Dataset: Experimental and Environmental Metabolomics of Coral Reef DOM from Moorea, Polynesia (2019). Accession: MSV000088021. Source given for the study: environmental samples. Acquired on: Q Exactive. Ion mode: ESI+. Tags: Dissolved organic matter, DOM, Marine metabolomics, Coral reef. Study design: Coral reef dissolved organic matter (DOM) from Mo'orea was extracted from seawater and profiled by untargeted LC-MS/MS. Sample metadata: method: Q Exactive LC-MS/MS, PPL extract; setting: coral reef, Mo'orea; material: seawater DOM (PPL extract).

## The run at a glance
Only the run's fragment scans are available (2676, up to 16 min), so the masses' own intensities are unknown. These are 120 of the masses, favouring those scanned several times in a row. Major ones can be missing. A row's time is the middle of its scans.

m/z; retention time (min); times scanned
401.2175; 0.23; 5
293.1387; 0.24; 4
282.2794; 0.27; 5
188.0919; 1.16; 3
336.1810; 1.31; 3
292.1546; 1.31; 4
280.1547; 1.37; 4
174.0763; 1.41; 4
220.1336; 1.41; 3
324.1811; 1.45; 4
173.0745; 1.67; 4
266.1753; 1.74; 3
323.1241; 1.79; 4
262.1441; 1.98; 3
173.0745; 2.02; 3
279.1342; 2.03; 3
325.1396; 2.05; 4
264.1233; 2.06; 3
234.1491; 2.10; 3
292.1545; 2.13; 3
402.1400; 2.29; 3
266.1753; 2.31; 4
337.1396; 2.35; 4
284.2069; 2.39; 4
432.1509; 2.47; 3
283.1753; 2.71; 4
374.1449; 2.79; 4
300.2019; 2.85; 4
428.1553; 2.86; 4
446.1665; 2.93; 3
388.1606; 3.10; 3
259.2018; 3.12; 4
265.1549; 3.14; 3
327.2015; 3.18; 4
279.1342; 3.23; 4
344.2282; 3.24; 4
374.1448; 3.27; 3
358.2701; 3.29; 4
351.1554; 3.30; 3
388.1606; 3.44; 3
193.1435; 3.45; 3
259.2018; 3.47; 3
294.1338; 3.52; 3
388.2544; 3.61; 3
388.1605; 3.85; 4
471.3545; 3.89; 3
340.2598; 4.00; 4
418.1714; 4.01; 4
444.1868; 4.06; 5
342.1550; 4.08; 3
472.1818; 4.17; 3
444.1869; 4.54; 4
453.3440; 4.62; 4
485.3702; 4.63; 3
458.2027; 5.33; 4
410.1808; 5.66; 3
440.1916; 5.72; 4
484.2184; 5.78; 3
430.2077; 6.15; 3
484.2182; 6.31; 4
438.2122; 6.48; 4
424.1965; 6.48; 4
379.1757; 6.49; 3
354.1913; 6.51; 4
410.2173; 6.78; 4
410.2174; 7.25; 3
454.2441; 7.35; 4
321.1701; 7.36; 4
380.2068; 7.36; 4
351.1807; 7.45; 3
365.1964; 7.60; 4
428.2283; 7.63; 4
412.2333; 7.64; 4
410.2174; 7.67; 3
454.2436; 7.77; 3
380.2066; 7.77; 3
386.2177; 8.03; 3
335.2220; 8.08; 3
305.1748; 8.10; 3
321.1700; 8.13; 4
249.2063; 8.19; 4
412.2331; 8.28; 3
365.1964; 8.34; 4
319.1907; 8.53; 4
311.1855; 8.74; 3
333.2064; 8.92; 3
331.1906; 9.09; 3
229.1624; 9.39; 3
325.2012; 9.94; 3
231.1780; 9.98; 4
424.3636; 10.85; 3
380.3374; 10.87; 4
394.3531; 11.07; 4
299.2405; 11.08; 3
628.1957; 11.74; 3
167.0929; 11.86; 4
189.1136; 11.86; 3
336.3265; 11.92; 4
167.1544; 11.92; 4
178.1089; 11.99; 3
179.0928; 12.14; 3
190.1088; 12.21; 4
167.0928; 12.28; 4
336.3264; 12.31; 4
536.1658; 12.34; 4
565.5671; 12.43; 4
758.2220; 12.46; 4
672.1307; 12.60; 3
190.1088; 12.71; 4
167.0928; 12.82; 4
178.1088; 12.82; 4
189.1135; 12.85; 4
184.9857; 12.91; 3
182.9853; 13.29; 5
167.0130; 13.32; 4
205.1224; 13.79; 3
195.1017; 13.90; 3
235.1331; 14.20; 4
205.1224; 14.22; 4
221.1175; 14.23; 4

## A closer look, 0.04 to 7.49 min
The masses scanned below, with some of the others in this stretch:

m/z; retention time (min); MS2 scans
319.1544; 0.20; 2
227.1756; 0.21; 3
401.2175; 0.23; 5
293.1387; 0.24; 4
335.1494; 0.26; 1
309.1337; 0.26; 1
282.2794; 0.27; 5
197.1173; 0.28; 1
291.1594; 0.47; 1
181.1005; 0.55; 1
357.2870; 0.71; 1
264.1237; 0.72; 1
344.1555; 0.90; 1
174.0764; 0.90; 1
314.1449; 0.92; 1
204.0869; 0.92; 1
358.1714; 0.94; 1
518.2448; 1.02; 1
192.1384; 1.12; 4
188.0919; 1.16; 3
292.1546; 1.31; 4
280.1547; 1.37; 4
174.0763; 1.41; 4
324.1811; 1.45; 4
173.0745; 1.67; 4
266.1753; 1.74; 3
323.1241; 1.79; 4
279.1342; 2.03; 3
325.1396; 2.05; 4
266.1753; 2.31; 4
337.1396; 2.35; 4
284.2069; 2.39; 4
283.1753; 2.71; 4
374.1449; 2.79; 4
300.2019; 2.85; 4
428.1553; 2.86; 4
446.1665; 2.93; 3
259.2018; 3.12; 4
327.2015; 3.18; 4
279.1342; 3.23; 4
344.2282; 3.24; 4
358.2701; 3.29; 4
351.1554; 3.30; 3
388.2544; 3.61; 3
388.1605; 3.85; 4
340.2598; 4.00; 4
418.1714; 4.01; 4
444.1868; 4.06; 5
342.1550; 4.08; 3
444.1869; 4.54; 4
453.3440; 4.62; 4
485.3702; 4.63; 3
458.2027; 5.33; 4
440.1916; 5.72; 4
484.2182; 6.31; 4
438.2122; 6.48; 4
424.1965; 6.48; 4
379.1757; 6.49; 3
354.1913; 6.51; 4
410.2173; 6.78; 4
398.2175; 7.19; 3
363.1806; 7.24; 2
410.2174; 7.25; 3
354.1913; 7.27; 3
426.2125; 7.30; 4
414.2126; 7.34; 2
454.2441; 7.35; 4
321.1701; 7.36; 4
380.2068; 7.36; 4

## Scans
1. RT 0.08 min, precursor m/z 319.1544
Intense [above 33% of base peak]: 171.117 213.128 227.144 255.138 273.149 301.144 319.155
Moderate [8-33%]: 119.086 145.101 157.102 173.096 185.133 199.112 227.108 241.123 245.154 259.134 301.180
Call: Ion formula C18H23O5+; adduct and structure open. Confidence 1.00.
Assigned peaks: 119.086 = C9H11+; 145.101 = C11H13+; 157.102 = C12H13+; 171.117 = C13H15+; 173.096 = C12H13O+; 185.133 = C14H17+; 199.112 = C14H15O+; 213.128 = C15H17O+; 227.108 = C15H15O2+ (C3H8O3 lost); 227.144 = C16H19O+ (C2H4O4 lost); 241.123 = C16H17O2+ (C2H6O3 lost); 245.154 = C16H21O2+ (C2H2O3 lost); 255.138 = C17H19O2+ (CH2O2 + H2O lost); 259.134 = C16H19O3+ (C2H4O2 lost); 273.149 = C17H21O3+ (CH2O2 lost); 301.144 = C18H21O4+ (H2O lost); 319.155 = C18H23O5+ (precursor)

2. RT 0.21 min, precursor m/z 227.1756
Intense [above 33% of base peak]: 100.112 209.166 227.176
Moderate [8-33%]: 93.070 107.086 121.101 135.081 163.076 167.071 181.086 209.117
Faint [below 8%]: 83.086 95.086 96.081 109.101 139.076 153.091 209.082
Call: Tentative composition C12H23N2O2+. Confidence 0.83.
Assigned peaks: 83.086 = C6H11+; 93.070 = C7H9+; 95.086 = C7H11+; 96.081 = C6H10N+; 100.112 = C6H14N+; 107.086 = C8H11+; 109.101 = C8H13+; 121.101 = C9H13+; 135.081 = C9H11O+; 139.076 = C8H11O2+ (C4H12N2 lost); 153.091 = C9H13O2+ (C3H10N2 lost); 209.166 = C12H21N2O+ (H2O lost); 227.176 = C12H23N2O2+ (precursor)

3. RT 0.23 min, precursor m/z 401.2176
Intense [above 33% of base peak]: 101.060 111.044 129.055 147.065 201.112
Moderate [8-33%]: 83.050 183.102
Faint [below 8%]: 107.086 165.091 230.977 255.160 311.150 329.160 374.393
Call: Ion formula C20H33O8+; adduct and structure open. Confidence 1.00. Likely class: Carboxylic acids and derivatives.
Assigned peaks: 83.050 = C5H7O+; 101.060 = C5H9O2+; 111.044 = C6H7O2+; 129.055 = C6H9O3+; 147.065 = C6H11O4+; 183.102 = C10H15O3+; 201.112 = C10H17O4+; 255.160 = C14H23O4+; 329.160 = C16H25O7+ (C4H8O lost)

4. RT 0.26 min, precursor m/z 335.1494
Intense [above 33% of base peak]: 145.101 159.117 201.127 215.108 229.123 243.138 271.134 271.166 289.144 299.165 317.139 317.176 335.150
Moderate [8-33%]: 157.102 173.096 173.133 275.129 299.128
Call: Ion C18H23O6+, likely [M+H]+ of C18H22O6; structure open. Confidence 0.74.
Assigned peaks: 145.101 = C11H13+; 157.102 = C12H13+; 159.117 = C12H15+; 173.096 = C12H13O+; 173.133 = C13H17+; 201.127 = C14H17O+; 215.108 = C14H15O2+; 229.123 = C15H17O2+; 243.138 = C16H19O2+ (C2H4O4 lost); 271.134 = C17H19O3+ (CH2O2 + H2O lost); 275.129 = C16H19O4+ (C2H4O2 lost); 289.144 = C17H21O4+ (CH2O2 lost); 299.128 = C18H19O4+ (2 H2O lost); 317.139 = C18H21O5+ (H2O lost); 335.150 = C18H23O6+ (precursor)

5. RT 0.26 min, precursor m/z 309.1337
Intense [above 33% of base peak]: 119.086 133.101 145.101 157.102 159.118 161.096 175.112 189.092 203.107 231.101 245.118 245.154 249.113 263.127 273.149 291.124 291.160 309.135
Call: Ion C16H21O6+, likely [M+H]+ of C16H20O6; structure open. Confidence 0.93.
Assigned peaks: 119.086 = C9H11+; 133.101 = C10H13+; 145.101 = C11H13+; 157.102 = C12H13+; 159.118 = C12H15+; 161.096 = C11H13O+; 175.112 = C12H15O+; 189.092 = C12H13O2+; 203.107 = C13H15O2+; 231.101 = C14H15O3+ (C2H6O3 lost); 245.118 = C15H17O3+ (CH2O2 + H2O lost); 249.113 = C14H17O4+ (C2H4O2 lost); 263.127 = C15H19O4+ (CH2O2 lost); 291.124 = C16H19O5+ (H2O lost); 309.135 = C16H21O6+ (precursor)

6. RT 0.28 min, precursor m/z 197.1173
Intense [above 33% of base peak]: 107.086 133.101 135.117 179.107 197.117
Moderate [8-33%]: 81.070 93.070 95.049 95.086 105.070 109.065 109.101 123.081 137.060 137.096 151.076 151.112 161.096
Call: Tentative: Loliolide (C11H16O3, [M+H]+), CC1(C)CC(O)CC2(C)OC(=O)C=C12, or a close isomer. Class: Benzofurans.
Assigned peaks: 81.070 = C6H9+; 93.070 = C7H9+; 95.049 = C6H7O+; 95.086 = C7H11+; 105.070 = C8H9+ (C3H8O3 lost); 107.086 = C8H11+ (C3H6O3 lost); 109.065 = C7H9O+ (C4H8O2 lost); 109.101 = C8H13+ (C3H4O3 lost); 123.081 = C8H11O+ (C3H6O2 lost); 133.101 = C10H13+ (CH2O2 + H2O lost); 135.117 = C10H15+ (CH2O3 lost); 137.060 = C8H9O2+ (C3H8O lost); 137.096 = C9H13O+ (C2H4O2 lost); 151.076 = C9H11O2+ (C2H6O lost); 151.112 = C10H15O+ (CH2O2 lost); 161.096 = C11H13O+ (2 H2O lost); 179.107 = C11H15O2+ (H2O lost); 197.117 = C11H17O3+ (precursor)

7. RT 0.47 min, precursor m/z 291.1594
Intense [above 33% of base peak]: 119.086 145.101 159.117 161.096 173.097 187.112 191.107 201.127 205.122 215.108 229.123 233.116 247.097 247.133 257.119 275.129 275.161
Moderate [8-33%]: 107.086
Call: Ion formula C17H23O4+; adduct and structure open. Confidence 1.00.
Assigned peaks: 107.086 = C8H11+; 119.086 = C9H11+; 145.101 = C11H13+; 159.117 = C12H15+; 161.096 = C11H13O+; 173.097 = C12H13O+; 187.112 = C13H15O+; 191.107 = C12H15O2+; 201.127 = C14H17O+ (C3H6O3 lost); 205.122 = C13H17O2+ (C4H6O2 lost); 229.123 = C15H17O2+ (C2H6O2 lost); 247.097 = C14H15O4+ (C3H8 lost); 247.133 = C15H19O3+ (C2H4O lost); 275.129 = C16H19O4+ (CH4 lost)

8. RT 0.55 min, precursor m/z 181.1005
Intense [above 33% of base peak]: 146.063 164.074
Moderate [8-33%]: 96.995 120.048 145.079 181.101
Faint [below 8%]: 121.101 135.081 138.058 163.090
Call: Ion C6H17N2O2S+, likely [M+H]+ of C6H16N2O2S; structure open. Confidence 0.77.
Assigned peaks: 120.048 = C4H10NOS+ (C2H7NO lost); 138.058 = C4H12NO2S+ (C2H5N lost); 145.079 = C6H13N2S+ (2 H2O lost); 146.063 = C6H12NOS+ (H2O + NH3 lost); 163.090 = C6H15N2OS+ (H2O lost); 164.074 = C6H14NO2S+ (NH3 lost); 181.101 = C6H17N2O2S+ (precursor)

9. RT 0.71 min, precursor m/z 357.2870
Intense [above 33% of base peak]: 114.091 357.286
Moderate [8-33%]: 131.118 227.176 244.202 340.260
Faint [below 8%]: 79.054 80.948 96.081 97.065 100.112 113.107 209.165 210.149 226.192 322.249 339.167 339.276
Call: Ion C18H37N4O3+, likely [M+H]+ of C18H36N4O3; structure open. Confidence 0.98.
Assigned peaks: 96.081 = C6H10N+; 113.107 = C6H13N2+; 114.091 = C6H12NO+; 131.118 = C6H15N2O+; 209.165 = C12H21N2O+; 226.192 = C12H24N3O+; 227.176 = C12H23N2O2+; 244.202 = C12H26N3O2+; 322.249 = C18H32N3O2+ (H2O + NH3 lost); 339.276 = C18H35N4O2+ (H2O lost); 340.260 = C18H34N3O3+ (NH3 lost); 357.286 = C18H37N4O3+ (precursor)
Structure candidates for C18H36N4O3 [M+H]+, most likely first: NCCCCCC(=O)NCCCCCC(=O)NCCCCCC(N)=O (in silico) (0.21); something else (0.79)

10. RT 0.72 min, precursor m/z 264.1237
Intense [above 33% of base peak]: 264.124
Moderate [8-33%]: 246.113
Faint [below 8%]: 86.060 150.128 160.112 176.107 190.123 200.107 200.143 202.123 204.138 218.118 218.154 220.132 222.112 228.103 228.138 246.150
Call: Ion formula C14H18NO4+; adduct and structure open. Confidence 1.00.
Assigned peaks: 86.060 = C4H8NO+; 150.128 = C10H16N+; 160.112 = C11H14N+; 176.107 = C11H14NO+ (C3H4O3 lost); 190.123 = C12H16NO+ (C2H2O3 lost); 200.107 = C13H14NO+ (CH2O2 + H2O lost); 202.123 = C13H16NO+ (CH2O3 lost); 218.118 = C13H16NO2+ (CH2O2 lost); 222.112 = C12H16NO3+ (C2H2O lost); 228.103 = C14H14NO2+ (2 H2O lost); 246.113 = C14H16NO3+ (H2O lost); 264.124 = C14H18NO4+ (precursor)

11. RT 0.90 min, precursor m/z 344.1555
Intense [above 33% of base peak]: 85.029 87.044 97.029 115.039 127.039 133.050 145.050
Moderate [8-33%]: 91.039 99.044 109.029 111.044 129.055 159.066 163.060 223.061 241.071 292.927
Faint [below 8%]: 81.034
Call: Ion C12H26NO10+, likely [M+NH4]+ of C12H22O10; structure open. Confidence 1.00. Likely class: Organooxygen compounds.
Assigned peaks: 81.034 = C5H5O+; 85.029 = C4H5O2+; 87.044 = C4H7O2+; 91.039 = C3H7O3+; 97.029 = C5H5O2+; 99.044 = C5H7O2+; 109.029 = C6H5O2+; 111.044 = C6H7O2+; 115.039 = C5H7O3+; 127.039 = C6H7O3+; 129.055 = C6H9O3+; 133.050 = C5H9O4+; 145.050 = C6H9O4+; 159.066 = C7H11O4+; 163.060 = C6H11O5+; 241.071 = C11H13O6+

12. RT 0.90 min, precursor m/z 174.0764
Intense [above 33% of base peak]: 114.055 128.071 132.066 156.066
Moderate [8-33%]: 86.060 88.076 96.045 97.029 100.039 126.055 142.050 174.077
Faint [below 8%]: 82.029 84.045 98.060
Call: Ion C7H12NO4+, likely [M+H]+ of C7H11NO4; structure open. Confidence 1.00. Likely class: Carboxylic acids and derivatives.
Assigned peaks: 84.045 = C4H6NO+ (C3H6O3 lost); 86.060 = C4H8NO+ (C3H4O3 lost); 88.076 = C4H10NO+ (C3H2O3 lost); 96.045 = C5H6NO+ (C2H6O3 lost); 97.029 = C5H5O2+ (C2H7NO2 lost); 98.060 = C5H8NO+ (C2H4O3 lost); 100.039 = C4H6NO2+ (C3H6O2 lost); 114.055 = C5H8NO2+ (C2H4O2 lost); 126.055 = C6H8NO2+ (CH4O2 lost); 128.071 = C6H10NO2+ (CH2O2 lost); 132.066 = C5H10NO3+ (C2H2O lost); 142.050 = C6H8NO3+ (CH4O lost); 156.066 = C7H10NO3+ (H2O lost); 174.077 = C7H12NO4+ (precursor)

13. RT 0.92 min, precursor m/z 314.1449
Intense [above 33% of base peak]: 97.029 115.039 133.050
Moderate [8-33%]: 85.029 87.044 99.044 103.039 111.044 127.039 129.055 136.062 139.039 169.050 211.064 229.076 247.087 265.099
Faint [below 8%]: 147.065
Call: Ion C11H24NO9+, likely [M+NH4]+ of C11H20O9; structure open. Confidence 0.98. Likely class: Organooxygen compounds.
Assigned peaks: 85.029 = C4H5O2+; 87.044 = C4H7O2+; 97.029 = C5H5O2+; 99.044 = C5H7O2+; 103.039 = C4H7O3+; 111.044 = C6H7O2+; 115.039 = C5H7O3+; 127.039 = C6H7O3+; 129.055 = C6H9O3+; 133.050 = C5H9O4+; 139.039 = C7H7O3+; 147.065 = C6H11O4+; 169.050 = C8H9O4+

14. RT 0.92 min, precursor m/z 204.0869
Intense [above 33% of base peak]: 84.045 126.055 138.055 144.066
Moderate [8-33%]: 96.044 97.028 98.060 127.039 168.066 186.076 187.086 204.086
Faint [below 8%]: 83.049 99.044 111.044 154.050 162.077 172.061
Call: Ion formula C8H14NO5+; adduct and structure open. Possibly formed in the source. Confidence 1.00.
Assigned peaks: 83.049 = C5H7O+; 84.045 = C4H6NO+; 96.044 = C5H6NO+; 97.028 = C5H5O2+; 98.060 = C5H8NO+; 99.044 = C5H7O2+; 111.044 = C6H7O2+ (C2H7NO3 lost); 126.055 = C6H8NO2+ (C2H6O3 lost); 127.039 = C6H7O3+ (C2H7NO2 lost); 138.055 = C7H8NO2+; 144.066 = C6H10NO3+ (C2H4O2 lost); 154.050 = C7H8NO3+; 162.077 = C6H12NO4+ (C2H2O lost); 168.066 = C8H10NO3+ (2 H2O lost); 172.061 = C7H10NO4+ (CH4O lost); 186.076 = C8H12NO4+ (H2O lost); 204.086 = C8H14NO5+ (precursor)

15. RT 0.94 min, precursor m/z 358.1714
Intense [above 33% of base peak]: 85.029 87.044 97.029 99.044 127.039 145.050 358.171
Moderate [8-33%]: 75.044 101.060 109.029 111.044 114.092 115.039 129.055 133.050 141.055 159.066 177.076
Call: Ion C13H28NO10+, likely [M+NH4]+ of C13H24O10; structure open. Confidence 0.97. Likely class: Organooxygen compounds.
Assigned peaks: 75.044 = C3H7O2+; 85.029 = C4H5O2+; 87.044 = C4H7O2+; 97.029 = C5H5O2+; 99.044 = C5H7O2+; 101.060 = C5H9O2+; 109.029 = C6H5O2+; 111.044 = C6H7O2+; 115.039 = C5H7O3+; 127.039 = C6H7O3+; 129.055 = C6H9O3+; 133.050 = C5H9O4+; 141.055 = C7H9O3+; 145.050 = C6H9O4+; 159.066 = C7H11O4+; 177.076 = C7H13O5+; 358.171 = C13H28NO10+ (precursor)

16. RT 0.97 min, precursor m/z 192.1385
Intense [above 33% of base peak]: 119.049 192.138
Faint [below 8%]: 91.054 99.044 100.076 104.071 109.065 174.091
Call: Ion formula C12H18NO+; adduct and structure open. Confidence 1.00. Likely class: Benzene and substituted derivatives.
Assigned peaks: 100.076 = C5H10NO+ (C7H8 lost); 119.049 = C8H7O+ (C4H11N lost); 192.138 = C12H18NO+ (precursor)

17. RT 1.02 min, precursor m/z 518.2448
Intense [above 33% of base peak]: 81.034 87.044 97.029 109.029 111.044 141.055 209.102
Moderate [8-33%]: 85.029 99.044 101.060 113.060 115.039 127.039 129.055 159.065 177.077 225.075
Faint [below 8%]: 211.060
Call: Ion C20H40NO14+, likely [M+NH4]+ of C20H36O14; structure open. Confidence 0.98. Likely class: Organooxygen compounds.
Assigned peaks: 81.034 = C5H5O+; 85.029 = C4H5O2+; 87.044 = C4H7O2+; 97.029 = C5H5O2+; 99.044 = C5H7O2+; 101.060 = C5H9O2+; 109.029 = C6H5O2+; 111.044 = C6H7O2+; 113.060 = C6H9O2+; 115.039 = C5H7O3+; 127.039 = C6H7O3+; 129.055 = C6H9O3+; 141.055 = C7H9O3+; 159.065 = C7H11O4+; 177.077 = C7H13O5+; 209.102 = C8H17O6+; 211.060 = C10H11O5+; 225.075 = C11H13O5+

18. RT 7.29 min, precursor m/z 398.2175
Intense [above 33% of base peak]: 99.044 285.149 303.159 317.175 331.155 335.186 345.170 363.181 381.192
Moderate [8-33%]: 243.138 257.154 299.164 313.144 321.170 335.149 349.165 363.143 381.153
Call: Ion C20H32NO7+, likely [M+NH4]+ of C20H28O7; structure open. Confidence 0.96.
Assigned peaks: 99.044 = C5H7O2+; 257.154 = C17H21O2+; 285.149 = C18H21O3+; 299.164 = C19H23O3+; 303.159 = C18H23O4+; 313.144 = C19H21O4+; 317.175 = C19H25O4+; 321.170 = C18H25O5+ (C2H7NO2 lost); 331.155 = C19H23O5+; 335.149 = C18H23O6+; 335.186 = C19H27O5+ (CH5NO2 lost); 345.170 = C20H25O5+ (2 H2O + NH3 lost); 349.165 = C19H25O6+; 363.181 = C20H27O6+ (H2O + NH3 lost); 381.192 = C20H29O7+ (NH3 lost)

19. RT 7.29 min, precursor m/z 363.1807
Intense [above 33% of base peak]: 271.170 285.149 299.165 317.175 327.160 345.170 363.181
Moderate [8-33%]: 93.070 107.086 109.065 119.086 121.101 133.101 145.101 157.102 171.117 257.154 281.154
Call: Ion formula C20H27O6+; adduct and structure open. Confidence 1.00.
Assigned peaks: 93.070 = C7H9+; 107.086 = C8H11+; 109.065 = C7H9O+; 119.086 = C9H11+; 121.101 = C9H13+; 133.101 = C10H13+; 145.101 = C11H13+; 157.102 = C12H13+; 171.117 = C13H15+; 257.154 = C17H21O2+; 271.170 = C18H23O2+ (C2H4O4 lost); 281.154 = C19H21O2+; 285.149 = C18H21O3+ (C2H6O3 lost); 299.165 = C19H23O3+ (CH2O2 + H2O lost); 317.175 = C19H25O4+ (CH2O2 lost); 327.160 = C20H23O4+ (2 H2O lost); 345.170 = C20H25O5+ (H2O lost); 363.181 = C20H27O6+ (precursor)

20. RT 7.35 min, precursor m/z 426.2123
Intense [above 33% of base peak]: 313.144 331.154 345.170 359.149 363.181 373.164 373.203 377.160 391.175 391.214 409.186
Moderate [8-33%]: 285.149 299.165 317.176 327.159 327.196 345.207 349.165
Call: Ion C21H32NO8+, likely [M+NH4]+ of C21H28O8; structure open. Confidence 0.99.
Assigned peaks: 285.149 = C18H21O3+; 299.165 = C19H23O3+; 313.144 = C19H21O4+; 317.176 = C19H25O4+; 327.159 = C20H23O4+; 331.154 = C19H23O5+; 345.170 = C20H25O5+; 349.165 = C19H25O6+ (C2H7NO2 lost); 359.149 = C20H23O6+; 363.181 = C20H27O6+ (CH5NO2 lost); 373.164 = C21H25O6+ (2 H2O + NH3 lost); 377.160 = C20H25O7+; 391.175 = C21H27O7+ (H2O + NH3 lost); 409.186 = C21H29O8+ (NH3 lost)

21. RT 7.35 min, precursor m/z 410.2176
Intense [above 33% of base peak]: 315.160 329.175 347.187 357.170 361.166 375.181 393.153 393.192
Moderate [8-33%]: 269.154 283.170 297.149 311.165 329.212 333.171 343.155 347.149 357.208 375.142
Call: Ion C21H32NO7+, likely [M+NH4]+ of C21H28O7; structure open. Confidence 0.96.
Assigned peaks: 269.154 = C18H21O2+; 283.170 = C19H23O2+; 297.149 = C19H21O3+; 311.165 = C20H23O3+; 315.160 = C19H23O4+; 329.175 = C20H25O4+; 333.171 = C19H25O5+ (C2H7NO2 lost); 343.155 = C20H23O5+; 347.149 = C19H23O6+; 347.187 = C20H27O5+ (CH5NO2 lost); 357.170 = C21H25O5+ (2 H2O + NH3 lost); 361.166 = C20H25O6+; 375.181 = C21H27O6+ (H2O + NH3 lost); 393.192 = C21H29O7+ (NH3 lost)

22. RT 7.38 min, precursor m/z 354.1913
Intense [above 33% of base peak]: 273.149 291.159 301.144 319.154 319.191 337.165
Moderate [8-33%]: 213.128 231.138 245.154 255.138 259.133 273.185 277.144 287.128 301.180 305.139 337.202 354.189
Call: Ion C18H28NO6+, likely [M+NH4]+ of C18H24O6; structure open. Confidence 0.96.
Assigned peaks: 213.128 = C15H17O+; 231.138 = C15H19O2+; 245.154 = C16H21O2+; 255.138 = C17H19O2+; 259.133 = C16H19O3+; 273.149 = C17H21O3+; 277.144 = C16H21O4+ (C2H7NO2 lost); 287.128 = C17H19O4+; 291.159 = C17H23O4+ (CH5NO2 lost); 301.144 = C18H21O4+ (2 H2O + NH3 lost); 305.139 = C17H21O5+; 319.154 = C18H23O5+ (H2O + NH3 lost); 337.165 = C18H25O6+ (NH3 lost); 354.189 = C18H28NO6+ (precursor)

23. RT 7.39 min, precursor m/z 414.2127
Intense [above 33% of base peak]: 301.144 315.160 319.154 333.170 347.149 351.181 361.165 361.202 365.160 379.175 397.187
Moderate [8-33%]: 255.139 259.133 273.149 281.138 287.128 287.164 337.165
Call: Ion C20H32NO8+, likely [M+NH4]+ of C20H28O8; structure open. Confidence 0.98.
Assigned peaks: 255.139 = C17H19O2+; 273.149 = C17H21O3+; 281.138 = C15H21O5+; 287.128 = C17H19O4+; 287.164 = C18H23O3+; 301.144 = C18H21O4+; 315.160 = C19H23O4+; 319.154 = C18H23O5+; 333.170 = C19H25O5+; 337.165 = C18H25O6+ (C2H7NO2 lost); 347.149 = C19H23O6+; 351.181 = C19H27O6+ (CH5NO2 lost); 361.165 = C20H25O6+ (2 H2O + NH3 lost); 365.160 = C19H25O7+; 379.175 = C20H27O7+ (H2O + NH3 lost); 397.187 = C20H29O8+ (NH3 lost)

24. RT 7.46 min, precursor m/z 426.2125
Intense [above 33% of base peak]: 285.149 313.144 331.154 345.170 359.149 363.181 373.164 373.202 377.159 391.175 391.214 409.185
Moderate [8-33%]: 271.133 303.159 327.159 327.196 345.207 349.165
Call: Ion C21H32NO8+, likely [M+NH4]+ of C21H28O8; structure open. Confidence 0.98.
Assigned peaks: 285.149 = C18H21O3+; 303.159 = C18H23O4+; 313.144 = C19H21O4+; 327.159 = C20H23O4+; 331.154 = C19H23O5+; 345.170 = C20H25O5+; 349.165 = C19H25O6+ (C2H7NO2 lost); 359.149 = C20H23O6+; 363.181 = C20H27O6+ (CH5NO2 lost); 373.164 = C21H25O6+ (2 H2O + NH3 lost); 377.159 = C20H25O7+; 391.175 = C21H27O7+ (H2O + NH3 lost)

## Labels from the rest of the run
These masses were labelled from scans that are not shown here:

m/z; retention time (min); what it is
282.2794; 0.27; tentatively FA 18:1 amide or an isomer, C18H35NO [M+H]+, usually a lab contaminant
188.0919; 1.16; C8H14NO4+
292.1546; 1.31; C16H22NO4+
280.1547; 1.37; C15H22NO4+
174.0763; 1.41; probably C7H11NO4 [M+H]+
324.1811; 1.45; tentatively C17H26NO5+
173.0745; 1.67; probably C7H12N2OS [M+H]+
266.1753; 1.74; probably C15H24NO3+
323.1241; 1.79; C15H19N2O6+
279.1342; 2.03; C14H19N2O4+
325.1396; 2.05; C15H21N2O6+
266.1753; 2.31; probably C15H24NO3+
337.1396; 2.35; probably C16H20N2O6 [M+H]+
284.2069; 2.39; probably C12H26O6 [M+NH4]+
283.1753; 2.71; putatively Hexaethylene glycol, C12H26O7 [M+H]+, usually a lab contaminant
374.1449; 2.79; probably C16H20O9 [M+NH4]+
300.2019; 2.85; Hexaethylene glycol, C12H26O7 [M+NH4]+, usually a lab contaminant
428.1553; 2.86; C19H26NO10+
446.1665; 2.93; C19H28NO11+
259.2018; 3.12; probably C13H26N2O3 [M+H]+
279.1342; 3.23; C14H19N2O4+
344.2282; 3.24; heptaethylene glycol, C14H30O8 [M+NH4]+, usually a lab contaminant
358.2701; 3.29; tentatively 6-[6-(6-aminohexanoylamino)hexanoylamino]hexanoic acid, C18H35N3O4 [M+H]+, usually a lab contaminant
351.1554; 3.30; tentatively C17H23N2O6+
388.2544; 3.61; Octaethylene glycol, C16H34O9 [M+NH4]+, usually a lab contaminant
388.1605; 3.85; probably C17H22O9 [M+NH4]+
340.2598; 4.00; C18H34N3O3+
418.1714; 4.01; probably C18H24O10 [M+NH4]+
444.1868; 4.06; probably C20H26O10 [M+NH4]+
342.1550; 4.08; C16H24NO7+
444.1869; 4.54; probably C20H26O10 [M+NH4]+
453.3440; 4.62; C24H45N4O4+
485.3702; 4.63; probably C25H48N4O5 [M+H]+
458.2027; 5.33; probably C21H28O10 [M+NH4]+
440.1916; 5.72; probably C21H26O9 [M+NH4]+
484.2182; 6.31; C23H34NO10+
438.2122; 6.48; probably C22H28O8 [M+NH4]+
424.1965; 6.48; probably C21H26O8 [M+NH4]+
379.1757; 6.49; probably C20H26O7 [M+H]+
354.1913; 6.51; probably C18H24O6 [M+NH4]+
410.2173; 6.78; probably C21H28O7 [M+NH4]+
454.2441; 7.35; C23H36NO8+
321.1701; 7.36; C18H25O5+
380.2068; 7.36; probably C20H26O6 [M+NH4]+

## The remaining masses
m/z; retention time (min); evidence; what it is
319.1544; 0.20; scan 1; C18H23O5+
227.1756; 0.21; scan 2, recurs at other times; tentatively C12H23N2O2+ (perhaps background, or a peak's tail)
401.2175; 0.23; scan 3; C20H33O8+
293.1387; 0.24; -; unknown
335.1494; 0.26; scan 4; probably C18H22O6 [M+H]+
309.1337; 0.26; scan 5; probably C16H20O6 [M+H]+
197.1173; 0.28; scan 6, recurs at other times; tentatively Loliolide or an isomer, C11H16O3 [M+H]+ (perhaps background, or a peak's tail)
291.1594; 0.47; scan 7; C17H23O4+
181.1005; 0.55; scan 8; probably C6H16N2O2S [M+H]+
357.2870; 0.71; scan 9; probably C18H36N4O3 [M+H]+
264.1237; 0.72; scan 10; C14H18NO4+
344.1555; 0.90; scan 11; probably C12H22O10 [M+NH4]+
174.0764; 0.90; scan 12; probably C7H11NO4 [M+H]+
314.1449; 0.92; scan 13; probably C11H20O9 [M+NH4]+
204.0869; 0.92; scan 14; C8H14NO5+
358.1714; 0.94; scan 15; probably C13H24O10 [M+NH4]+
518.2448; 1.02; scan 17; probably C20H36O14 [M+NH4]+
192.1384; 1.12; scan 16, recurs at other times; C12H18NO+ (perhaps background, or a peak's tail)
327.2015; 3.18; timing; probably [M+H]+ of the molecule that gives 344.2282 (heptaethylene glycol), usually a lab contaminant
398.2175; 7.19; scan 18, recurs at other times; probably C20H28O7 [M+NH4]+ (perhaps background, or a peak's tail)
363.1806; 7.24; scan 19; C20H27O6+
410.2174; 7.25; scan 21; probably C21H28O7 [M+NH4]+
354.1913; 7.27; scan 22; probably C18H24O6 [M+NH4]+
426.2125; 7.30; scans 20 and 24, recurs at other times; probably C21H28O8 [M+NH4]+ (perhaps background, or a peak's tail)
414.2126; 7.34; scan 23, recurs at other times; probably C20H28O8 [M+NH4]+ (perhaps background, or a peak's tail)

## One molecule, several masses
- At 3.24 min, 2 masses probably come from one molecule, heptaethylene glycol (C14H30O8), usually a lab contaminant: 344.2282 [M+NH4]+ and 327.2015 [M+H]+.